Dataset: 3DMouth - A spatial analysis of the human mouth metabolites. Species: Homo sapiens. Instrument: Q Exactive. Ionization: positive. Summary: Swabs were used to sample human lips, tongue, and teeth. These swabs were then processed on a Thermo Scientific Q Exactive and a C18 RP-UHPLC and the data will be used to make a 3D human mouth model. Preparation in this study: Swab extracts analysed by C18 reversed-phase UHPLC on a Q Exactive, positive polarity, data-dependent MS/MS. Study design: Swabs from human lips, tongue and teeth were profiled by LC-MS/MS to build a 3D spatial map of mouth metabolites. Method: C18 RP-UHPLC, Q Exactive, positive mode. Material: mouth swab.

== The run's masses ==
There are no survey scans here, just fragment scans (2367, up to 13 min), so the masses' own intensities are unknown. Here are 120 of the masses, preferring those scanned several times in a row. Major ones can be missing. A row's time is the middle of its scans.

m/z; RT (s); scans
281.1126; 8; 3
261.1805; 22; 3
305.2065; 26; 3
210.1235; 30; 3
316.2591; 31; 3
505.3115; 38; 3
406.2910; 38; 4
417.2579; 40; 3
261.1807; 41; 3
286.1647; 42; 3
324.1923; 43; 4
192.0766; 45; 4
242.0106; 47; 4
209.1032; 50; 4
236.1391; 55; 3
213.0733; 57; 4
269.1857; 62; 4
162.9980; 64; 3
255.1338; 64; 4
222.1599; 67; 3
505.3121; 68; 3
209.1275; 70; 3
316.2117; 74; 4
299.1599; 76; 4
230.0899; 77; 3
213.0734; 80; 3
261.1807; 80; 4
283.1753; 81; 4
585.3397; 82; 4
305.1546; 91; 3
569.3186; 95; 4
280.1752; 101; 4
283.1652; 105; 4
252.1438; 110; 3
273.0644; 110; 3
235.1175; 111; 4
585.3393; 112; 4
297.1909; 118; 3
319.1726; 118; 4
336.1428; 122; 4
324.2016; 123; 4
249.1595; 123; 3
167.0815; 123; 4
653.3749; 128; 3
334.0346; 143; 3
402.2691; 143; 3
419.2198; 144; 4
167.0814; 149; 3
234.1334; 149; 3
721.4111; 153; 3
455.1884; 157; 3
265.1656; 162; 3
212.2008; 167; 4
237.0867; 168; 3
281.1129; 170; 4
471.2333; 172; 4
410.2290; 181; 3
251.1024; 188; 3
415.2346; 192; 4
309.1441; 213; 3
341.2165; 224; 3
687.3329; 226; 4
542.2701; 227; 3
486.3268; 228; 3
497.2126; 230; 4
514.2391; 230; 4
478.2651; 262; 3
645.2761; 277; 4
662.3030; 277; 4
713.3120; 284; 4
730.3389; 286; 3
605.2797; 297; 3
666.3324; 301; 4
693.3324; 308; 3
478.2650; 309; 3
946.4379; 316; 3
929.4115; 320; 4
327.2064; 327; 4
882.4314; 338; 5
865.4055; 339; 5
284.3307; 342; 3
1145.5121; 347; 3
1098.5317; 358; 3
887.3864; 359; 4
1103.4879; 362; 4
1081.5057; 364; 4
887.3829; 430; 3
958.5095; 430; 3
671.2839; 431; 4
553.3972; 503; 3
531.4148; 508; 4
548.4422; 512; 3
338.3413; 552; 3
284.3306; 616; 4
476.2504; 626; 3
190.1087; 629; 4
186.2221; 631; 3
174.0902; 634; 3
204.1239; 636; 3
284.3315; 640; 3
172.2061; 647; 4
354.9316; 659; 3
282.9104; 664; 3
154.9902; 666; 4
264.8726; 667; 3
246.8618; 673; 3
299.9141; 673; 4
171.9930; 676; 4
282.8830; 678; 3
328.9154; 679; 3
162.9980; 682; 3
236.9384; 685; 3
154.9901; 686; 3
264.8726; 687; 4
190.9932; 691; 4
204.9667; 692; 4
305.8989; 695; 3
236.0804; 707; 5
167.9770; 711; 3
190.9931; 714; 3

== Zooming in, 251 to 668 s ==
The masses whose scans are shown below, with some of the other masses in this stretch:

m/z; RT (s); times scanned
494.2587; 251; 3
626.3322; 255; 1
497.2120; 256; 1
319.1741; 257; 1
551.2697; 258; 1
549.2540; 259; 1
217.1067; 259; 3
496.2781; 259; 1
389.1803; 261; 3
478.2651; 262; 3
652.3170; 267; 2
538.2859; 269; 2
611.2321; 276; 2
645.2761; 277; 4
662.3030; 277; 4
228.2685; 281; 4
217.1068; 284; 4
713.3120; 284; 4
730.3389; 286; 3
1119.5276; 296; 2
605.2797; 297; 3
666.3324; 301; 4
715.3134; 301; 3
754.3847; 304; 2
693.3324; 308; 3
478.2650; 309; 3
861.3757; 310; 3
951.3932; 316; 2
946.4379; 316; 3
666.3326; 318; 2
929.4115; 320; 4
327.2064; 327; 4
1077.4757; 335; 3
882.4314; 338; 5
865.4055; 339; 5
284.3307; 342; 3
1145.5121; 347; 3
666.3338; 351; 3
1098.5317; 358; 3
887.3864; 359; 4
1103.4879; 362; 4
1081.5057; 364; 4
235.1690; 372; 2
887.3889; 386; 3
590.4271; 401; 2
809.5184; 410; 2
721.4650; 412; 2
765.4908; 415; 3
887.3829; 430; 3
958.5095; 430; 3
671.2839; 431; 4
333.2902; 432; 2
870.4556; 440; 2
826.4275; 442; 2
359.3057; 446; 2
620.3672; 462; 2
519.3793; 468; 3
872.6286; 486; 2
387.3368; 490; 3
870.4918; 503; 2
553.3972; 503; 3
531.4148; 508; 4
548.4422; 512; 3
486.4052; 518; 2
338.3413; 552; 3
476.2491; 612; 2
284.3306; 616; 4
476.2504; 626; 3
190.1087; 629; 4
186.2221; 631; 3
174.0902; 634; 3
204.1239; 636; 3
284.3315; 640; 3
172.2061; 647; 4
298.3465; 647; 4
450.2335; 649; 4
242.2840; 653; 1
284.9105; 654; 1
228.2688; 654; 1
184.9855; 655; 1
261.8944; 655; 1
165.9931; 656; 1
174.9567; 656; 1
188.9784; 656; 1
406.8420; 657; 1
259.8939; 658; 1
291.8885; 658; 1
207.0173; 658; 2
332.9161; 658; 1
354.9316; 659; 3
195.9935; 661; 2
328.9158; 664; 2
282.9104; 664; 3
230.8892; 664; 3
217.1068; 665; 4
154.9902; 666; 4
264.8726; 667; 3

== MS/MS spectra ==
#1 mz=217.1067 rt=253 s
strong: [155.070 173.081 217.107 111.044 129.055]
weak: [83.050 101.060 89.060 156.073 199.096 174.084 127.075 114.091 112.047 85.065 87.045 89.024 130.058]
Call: Composition C10H17O5+; not identified further. Possibly formed in the source.
Annotated peaks:
217.107 precursor
199.096 C10H15O4+
129.055 C6H9O3+
127.075 C7H11O2+
111.044 C6H7O2+
101.060 C5H9O2+
89.060 C4H9O2+
83.050 C5H7O+

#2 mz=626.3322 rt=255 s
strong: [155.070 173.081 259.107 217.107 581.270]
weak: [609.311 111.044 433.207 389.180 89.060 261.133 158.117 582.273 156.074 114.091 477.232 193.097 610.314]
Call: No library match. Formula candidates: C35H48NO9+, score 0.20. Mass differences fit NH3 to 609.311. By mass alone: 89.060 C4H9O2+.

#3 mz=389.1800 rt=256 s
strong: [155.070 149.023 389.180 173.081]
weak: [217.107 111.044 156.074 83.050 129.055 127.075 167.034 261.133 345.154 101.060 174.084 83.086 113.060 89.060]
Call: [M+H]+ of C18H28O9; best candidate, uncertain: 1,4,7,14,17-pentaoxacyclotricosane-8,13,18,23-tetrone, O=C1CCCCC(=O)OCCOC(=O)CCCCC(=O)OCCOCCO1.
Annotated peaks:
389.180 precursor
345.154 C16H25O8+
261.133 C12H21O6+
217.107 C10H17O5+
167.034 C8H7O4+
149.023 C8H5O3+
129.055 C6H9O3+
127.075 C7H11O2+
111.044 C6H7O2+
83.050 C5H7O+
Chance of each structure for C18H28O9 [M+H]+:
1,4,7,14,17-pentaoxacyclotricosane-8,13,18,23-tetrone, O=C1CCCCC(=O)OCCOC(=O)CCCCC(=O)OCCOCCO1 (0.65)
none of these (0.35)

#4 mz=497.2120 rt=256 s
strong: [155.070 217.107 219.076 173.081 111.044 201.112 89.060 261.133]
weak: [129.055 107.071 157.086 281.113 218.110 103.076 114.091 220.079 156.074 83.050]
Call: Probably not a sample metabolite as such: magnesium adduct ion, MgC17H37N4O9S+.

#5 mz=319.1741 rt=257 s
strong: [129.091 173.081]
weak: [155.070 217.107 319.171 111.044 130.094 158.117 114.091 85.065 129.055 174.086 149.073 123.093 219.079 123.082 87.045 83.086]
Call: [M+Na]+ of C13H28O7; best candidate, uncertain: hexaethylene glycol monomethyl ether, COCCOCCOCCOCCOCCOCCO. This ion alone may not settle the call.
Annotated peaks:
319.171 precursor
129.091 C7H13O2+
129.055 C6H9O3+
111.044 C6H7O2+
85.065 C5H9O+

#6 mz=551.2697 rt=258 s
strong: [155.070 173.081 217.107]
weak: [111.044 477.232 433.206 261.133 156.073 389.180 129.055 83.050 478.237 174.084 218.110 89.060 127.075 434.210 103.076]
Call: Ion formula probably C25H43O13+. This ion alone may not settle the call.
Annotated peaks:
477.232 C22H37O11+
433.206 C20H33O10+
389.180 C18H29O9+
261.133 C12H21O6+
217.107 C10H17O5+
129.055 C6H9O3+
127.075 C7H11O2+
111.044 C6H7O2+
89.060 C4H9O2+
83.050 C5H7O+

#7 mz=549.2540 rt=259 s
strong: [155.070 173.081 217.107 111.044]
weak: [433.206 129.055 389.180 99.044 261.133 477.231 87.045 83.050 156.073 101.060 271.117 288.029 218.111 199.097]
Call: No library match. Formula candidates: C25H41O13+, score 0.34. By mass alone: 87.045 C4H7O2+.

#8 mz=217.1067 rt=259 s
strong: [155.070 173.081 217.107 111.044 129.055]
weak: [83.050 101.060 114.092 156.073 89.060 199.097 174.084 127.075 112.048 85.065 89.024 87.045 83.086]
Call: Composition C10H17O5+; not identified further. Possibly formed in the source.
Annotated peaks:
217.107 precursor
199.097 C10H15O4+
129.055 C6H9O3+
127.075 C7H11O2+
111.044 C6H7O2+
101.060 C5H9O2+
89.060 C4H9O2+
83.050 C5H7O+

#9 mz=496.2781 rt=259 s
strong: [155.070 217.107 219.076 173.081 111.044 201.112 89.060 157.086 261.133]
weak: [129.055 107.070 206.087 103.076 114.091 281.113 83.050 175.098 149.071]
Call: Ion formula probably C22H42NO11+.
Annotated peaks:
261.133 C12H21O6+
217.107 C10H17O5+
201.112 C10H17O4+
175.098 C8H15O4+
157.086 C8H13O3+
129.055 C6H9O3+
111.044 C6H7O2+
107.070 C4H11O3+
103.076 C5H11O2+
89.060 C4H9O2+
83.050 C5H7O+

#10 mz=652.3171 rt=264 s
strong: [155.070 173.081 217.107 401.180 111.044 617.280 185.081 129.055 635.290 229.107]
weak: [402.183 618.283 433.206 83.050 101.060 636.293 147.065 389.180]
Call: C29H50NO15+; most likely C29H46O15 as [M+NH4]+. No structure assigned.
Annotated peaks:
635.290 C29H47O15+
617.280 C29H45O14+
433.206 C20H33O10+
401.180 C19H29O9+
389.180 C18H29O9+
229.107 C11H17O5+
217.107 C10H17O5+
185.081 C9H13O4+
147.065 C6H11O4+
129.055 C6H9O3+
111.044 C6H7O2+
101.060 C5H9O2+
83.050 C5H7O+

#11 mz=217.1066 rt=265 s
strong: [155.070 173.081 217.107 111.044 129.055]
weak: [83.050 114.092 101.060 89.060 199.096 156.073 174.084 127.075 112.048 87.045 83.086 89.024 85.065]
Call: Composition C10H17O5+; not identified further.
Annotated peaks:
217.107 precursor
199.096 C10H15O4+
129.055 C6H9O3+
127.075 C7H11O2+
111.044 C6H7O2+
101.060 C5H9O2+
89.060 C4H9O2+
83.050 C5H7O+

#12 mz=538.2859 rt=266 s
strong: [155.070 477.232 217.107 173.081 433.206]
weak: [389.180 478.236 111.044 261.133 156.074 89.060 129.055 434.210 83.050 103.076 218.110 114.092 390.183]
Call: C24H44NO12+; most likely C24H40O12 as [M+NH4]+. No structure assigned. Class: Carboxylic acids and derivatives.
Annotated peaks:
477.232 C22H37O11+
433.206 C20H33O10+
389.180 C18H29O9+
261.133 C12H21O6+
217.107 C10H17O5+
129.055 C6H9O3+
111.044 C6H7O2+
89.060 C4H9O2+
83.050 C5H7O+

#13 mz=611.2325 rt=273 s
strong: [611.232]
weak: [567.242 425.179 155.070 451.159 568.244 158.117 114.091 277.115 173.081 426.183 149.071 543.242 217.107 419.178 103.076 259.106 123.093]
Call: C33H34F3N2O6+ fits the precursor's mass; [M+H]+ of C33H33F3N2O6. Structure not assigned.
Annotated peaks:
611.232 precursor
158.117 C8H16NO2+
114.091 C6H12NO+
103.076 C5H11O2+

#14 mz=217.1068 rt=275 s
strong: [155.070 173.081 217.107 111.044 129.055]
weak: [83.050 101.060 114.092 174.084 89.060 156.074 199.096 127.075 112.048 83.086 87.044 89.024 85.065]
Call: Composition C10H17O5+; not identified further. Possibly formed in the source.
Annotated peaks:
217.107 precursor
199.096 C10H15O4+
129.055 C6H9O3+
127.075 C7H11O2+
111.044 C6H7O2+
101.060 C5H9O2+
89.060 C4H9O2+
83.050 C5H7O+

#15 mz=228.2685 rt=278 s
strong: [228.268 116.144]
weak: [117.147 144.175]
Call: Composition C15H34N+; not identified further. Class: Organonitrogen compounds.
Annotated peaks:
228.268 precursor
116.144 C7H18N+

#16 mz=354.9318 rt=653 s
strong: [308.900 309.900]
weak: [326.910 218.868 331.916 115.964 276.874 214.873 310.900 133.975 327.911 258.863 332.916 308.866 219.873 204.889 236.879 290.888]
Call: Likely inorganic or metal-containing ion.

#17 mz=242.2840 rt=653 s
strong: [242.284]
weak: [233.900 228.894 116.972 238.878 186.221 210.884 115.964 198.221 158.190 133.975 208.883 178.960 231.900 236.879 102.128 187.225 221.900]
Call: Ion formula probably C16H36N+.

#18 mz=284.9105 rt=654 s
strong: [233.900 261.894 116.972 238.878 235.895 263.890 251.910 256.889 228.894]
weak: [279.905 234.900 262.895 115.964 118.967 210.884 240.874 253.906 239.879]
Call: Likely inorganic or metal-containing ion.

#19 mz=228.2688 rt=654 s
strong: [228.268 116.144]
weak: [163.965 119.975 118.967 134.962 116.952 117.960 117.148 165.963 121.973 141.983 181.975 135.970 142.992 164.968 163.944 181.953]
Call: Ion formula probably C15H34N+. A better scan would help confirm this.

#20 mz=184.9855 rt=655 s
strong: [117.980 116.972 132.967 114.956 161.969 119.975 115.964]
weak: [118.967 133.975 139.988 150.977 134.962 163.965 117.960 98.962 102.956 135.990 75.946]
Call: Likely inorganic or metal-containing ion.

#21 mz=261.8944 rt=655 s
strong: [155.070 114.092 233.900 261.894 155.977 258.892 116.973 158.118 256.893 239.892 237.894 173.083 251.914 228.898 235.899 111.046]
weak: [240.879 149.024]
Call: Likely inorganic or metal-containing ion. A better scan would help confirm this.

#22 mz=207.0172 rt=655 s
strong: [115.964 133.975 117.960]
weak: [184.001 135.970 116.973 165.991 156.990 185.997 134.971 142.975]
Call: Likely inorganic or metal-containing ion.

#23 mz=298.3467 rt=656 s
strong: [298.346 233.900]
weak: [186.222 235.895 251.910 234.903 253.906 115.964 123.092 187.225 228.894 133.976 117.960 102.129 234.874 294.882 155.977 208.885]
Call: Ion formula probably C20H44N+.

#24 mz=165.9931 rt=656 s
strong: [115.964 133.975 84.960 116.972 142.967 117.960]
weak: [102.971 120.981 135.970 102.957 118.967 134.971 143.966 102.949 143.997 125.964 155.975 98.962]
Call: Likely inorganic or metal-containing ion.

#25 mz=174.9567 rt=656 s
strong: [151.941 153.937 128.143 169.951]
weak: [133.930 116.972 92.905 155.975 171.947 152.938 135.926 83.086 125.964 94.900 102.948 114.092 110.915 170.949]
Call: Likely inorganic or metal-containing ion.

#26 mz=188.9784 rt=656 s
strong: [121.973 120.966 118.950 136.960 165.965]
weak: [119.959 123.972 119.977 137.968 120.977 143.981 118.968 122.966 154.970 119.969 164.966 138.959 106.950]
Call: Likely inorganic or metal-containing ion.

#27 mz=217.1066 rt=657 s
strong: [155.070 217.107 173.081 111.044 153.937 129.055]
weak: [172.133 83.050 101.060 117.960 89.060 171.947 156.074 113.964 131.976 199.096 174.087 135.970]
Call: Ion formula probably C10H17O5+.
Annotated peaks:
217.107 precursor
199.096 C10H15O4+
129.055 C6H9O3+
111.044 C6H7O2+
101.060 C5H9O2+
89.060 C4H9O2+
83.050 C5H7O+

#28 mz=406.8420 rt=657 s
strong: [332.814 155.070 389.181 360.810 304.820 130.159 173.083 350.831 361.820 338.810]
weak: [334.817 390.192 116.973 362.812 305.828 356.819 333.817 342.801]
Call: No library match. Formula: undetermined. Mass differences fit CH3NO to 361.820. By mass alone: 130.159 C8H20N+.

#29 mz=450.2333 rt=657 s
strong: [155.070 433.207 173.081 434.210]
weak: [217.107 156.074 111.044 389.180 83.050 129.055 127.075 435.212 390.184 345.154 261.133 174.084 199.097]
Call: [M+NH4]+ of C20H32O10, probably 1,4,7,14,17,20-hexaoxacyclohexacosane-8,13,21,26-tetrone, O=C1CCCCC(=O)OCCOCCOC(=O)CCCCC(=O)OCCOCCO1.
Annotated peaks:
433.207 C20H33O10+
389.180 C18H29O9+
217.107 C10H17O5+
129.055 C6H9O3+
111.044 C6H7O2+
83.050 C5H7O+
Chance of each structure for C20H32O10 [M+NH4]+:
1,4,7,14,17,20-hexaoxacyclohexacosane-8,13,21,26-tetrone, O=C1CCCCC(=O)OCCOCCOC(=O)CCCCC(=O)OCCOCCO1 (0.74)
none of these (0.26)

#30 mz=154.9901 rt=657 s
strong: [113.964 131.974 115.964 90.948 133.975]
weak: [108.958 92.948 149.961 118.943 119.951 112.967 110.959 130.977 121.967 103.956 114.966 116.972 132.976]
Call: Likely inorganic or metal-containing ion.

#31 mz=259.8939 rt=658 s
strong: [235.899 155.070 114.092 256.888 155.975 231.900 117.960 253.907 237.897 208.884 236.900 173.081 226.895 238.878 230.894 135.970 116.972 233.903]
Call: Likely inorganic or metal-containing ion.

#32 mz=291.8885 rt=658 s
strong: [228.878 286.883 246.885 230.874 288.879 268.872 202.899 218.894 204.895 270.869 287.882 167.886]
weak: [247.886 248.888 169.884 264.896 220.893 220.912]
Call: Likely inorganic or metal-containing ion.

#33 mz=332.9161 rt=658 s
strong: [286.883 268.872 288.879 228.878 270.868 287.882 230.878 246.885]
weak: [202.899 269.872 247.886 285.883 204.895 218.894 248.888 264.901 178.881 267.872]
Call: Likely inorganic or metal-containing ion.

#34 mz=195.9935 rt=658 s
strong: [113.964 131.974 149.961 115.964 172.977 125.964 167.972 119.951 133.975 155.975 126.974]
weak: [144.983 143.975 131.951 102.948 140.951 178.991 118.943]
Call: Likely inorganic or metal-containing ion.

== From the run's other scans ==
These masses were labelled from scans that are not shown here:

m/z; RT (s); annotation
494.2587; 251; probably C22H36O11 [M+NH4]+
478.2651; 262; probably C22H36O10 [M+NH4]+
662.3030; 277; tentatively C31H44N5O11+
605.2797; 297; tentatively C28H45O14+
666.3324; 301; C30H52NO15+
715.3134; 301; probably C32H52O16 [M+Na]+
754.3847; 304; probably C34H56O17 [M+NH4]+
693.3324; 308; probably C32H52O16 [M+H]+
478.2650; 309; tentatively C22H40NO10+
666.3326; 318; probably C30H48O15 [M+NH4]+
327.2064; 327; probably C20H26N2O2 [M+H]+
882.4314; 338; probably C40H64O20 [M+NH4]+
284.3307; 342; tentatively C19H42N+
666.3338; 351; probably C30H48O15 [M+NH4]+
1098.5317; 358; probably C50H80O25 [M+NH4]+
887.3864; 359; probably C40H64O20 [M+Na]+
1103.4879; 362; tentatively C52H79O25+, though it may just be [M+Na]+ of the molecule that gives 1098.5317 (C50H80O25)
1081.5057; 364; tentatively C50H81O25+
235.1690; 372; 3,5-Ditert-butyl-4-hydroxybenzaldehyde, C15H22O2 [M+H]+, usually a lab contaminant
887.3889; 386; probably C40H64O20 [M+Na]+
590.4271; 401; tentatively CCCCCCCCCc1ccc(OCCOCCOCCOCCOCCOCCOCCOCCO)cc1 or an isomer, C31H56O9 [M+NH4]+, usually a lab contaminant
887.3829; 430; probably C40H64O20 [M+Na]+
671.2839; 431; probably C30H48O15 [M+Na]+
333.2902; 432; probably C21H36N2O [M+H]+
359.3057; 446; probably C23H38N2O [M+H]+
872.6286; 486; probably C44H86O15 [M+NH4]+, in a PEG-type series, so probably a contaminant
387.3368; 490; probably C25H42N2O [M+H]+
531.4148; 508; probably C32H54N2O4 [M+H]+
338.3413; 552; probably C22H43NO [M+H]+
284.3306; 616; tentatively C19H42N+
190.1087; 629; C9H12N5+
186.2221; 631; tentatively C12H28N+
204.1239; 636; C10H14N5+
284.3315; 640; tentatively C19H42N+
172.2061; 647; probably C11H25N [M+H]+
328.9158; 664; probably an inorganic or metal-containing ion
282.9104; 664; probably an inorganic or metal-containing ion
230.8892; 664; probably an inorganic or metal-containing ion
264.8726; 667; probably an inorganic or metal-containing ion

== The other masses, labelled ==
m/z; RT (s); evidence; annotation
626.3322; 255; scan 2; unassigned
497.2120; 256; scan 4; probably a magnesium adduct ion
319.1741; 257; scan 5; tentatively hexaethylene glycol monomethyl ether, C13H28O7 [M+Na]+, usually a lab contaminant
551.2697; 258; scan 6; tentatively C25H43O13+
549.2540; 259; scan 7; unassigned
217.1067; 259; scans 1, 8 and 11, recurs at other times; C10H17O5+ (perhaps background, or a peak's tail)
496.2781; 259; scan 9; tentatively C22H42NO11+
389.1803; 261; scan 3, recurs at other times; tentatively 1,4,7,14,17-pentaoxacyclotricosane-8,13,18,23-tetrone, C18H28O9 [M+H]+, usually a lab contaminant (perhaps background, or a peak's tail)
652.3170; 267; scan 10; probably C29H46O15 [M+NH4]+
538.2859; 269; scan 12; probably C24H40O12 [M+NH4]+
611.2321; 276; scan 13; probably C33H33F3N2O6 [M+H]+
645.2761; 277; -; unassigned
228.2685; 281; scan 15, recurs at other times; C15H34N+ (perhaps background, or a peak's tail)
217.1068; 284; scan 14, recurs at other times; C10H17O5+ (perhaps background, or a peak's tail)
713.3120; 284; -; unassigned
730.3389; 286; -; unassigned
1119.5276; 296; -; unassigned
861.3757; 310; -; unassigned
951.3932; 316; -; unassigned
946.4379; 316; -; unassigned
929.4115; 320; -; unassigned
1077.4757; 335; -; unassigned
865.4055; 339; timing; probably [M+H]+ of the molecule that gives 882.4314 (C40H64O20)
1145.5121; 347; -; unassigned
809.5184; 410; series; probably an ethoxylated polymer, in a series 44.026 Da apart in neutral mass
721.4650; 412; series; probably an ethoxylated polymer, in a series 44.026 Da apart in neutral mass
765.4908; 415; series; probably an ethoxylated polymer, in a series 44.026 Da apart in neutral mass
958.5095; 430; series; probably an ethoxylated polymer, in a series 44.026 Da apart in neutral mass
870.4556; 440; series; probably an ethoxylated polymer, in a series 44.026 Da apart in neutral mass
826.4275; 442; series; probably an ethoxylated polymer, in a series 44.026 Da apart in neutral mass
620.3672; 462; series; probably an ethoxylated polymer, in a series 44.026 Da apart in neutral mass
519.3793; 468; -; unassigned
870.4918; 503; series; probably an ethoxylated polymer, in a series 44.026 Da apart in neutral mass
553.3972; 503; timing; probably [M+Na]+ of the molecule that gives 531.4148 (C32H54N2O4)
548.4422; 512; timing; probably [M+NH4]+ of the molecule that gives 531.4148 (C32H54N2O4)
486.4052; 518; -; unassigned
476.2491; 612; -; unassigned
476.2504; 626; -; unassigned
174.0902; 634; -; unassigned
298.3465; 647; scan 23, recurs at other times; tentatively C20H44N+ (perhaps background, or a peak's tail)
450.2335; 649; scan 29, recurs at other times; likely 1,4,7,14,17,20-hexaoxacyclohexacosane-8,13,21,26-tetrone, C20H32O10 [M+NH4]+, usually a lab contaminant (perhaps background, or a peak's tail)
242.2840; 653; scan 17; tentatively C16H36N+
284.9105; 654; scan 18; probably an inorganic or metal-containing ion
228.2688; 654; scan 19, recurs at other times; tentatively C15H34N+ (perhaps background, or a peak's tail)
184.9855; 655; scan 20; probably an inorganic or metal-containing ion
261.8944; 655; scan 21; probably an inorganic or metal-containing ion
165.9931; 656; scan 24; probably an inorganic or metal-containing ion
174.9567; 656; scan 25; probably an inorganic or metal-containing ion
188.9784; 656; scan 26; probably an inorganic or metal-containing ion
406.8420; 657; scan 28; unassigned
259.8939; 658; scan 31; probably an inorganic or metal-containing ion
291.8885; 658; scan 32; probably an inorganic or metal-containing ion
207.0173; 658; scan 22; probably an inorganic or metal-containing ion
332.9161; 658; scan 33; probably an inorganic or metal-containing ion
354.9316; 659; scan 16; probably an inorganic or metal-containing ion
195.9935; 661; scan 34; probably an inorganic or metal-containing ion
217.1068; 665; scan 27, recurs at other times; tentatively C10H17O5+ (perhaps background, or a peak's tail)
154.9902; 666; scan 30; probably an inorganic or metal-containing ion

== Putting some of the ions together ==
- At 338 s, 2 masses probably come from one molecule, C40H64O20: 882.4314 [M+NH4]+ and 865.4055 [M+H]+.
- At 508 s, 3 masses probably come from one molecule, C32H54N2O4: 531.4148 [M+H]+, 553.3972 [M+Na]+ and 548.4422 [M+NH4]+.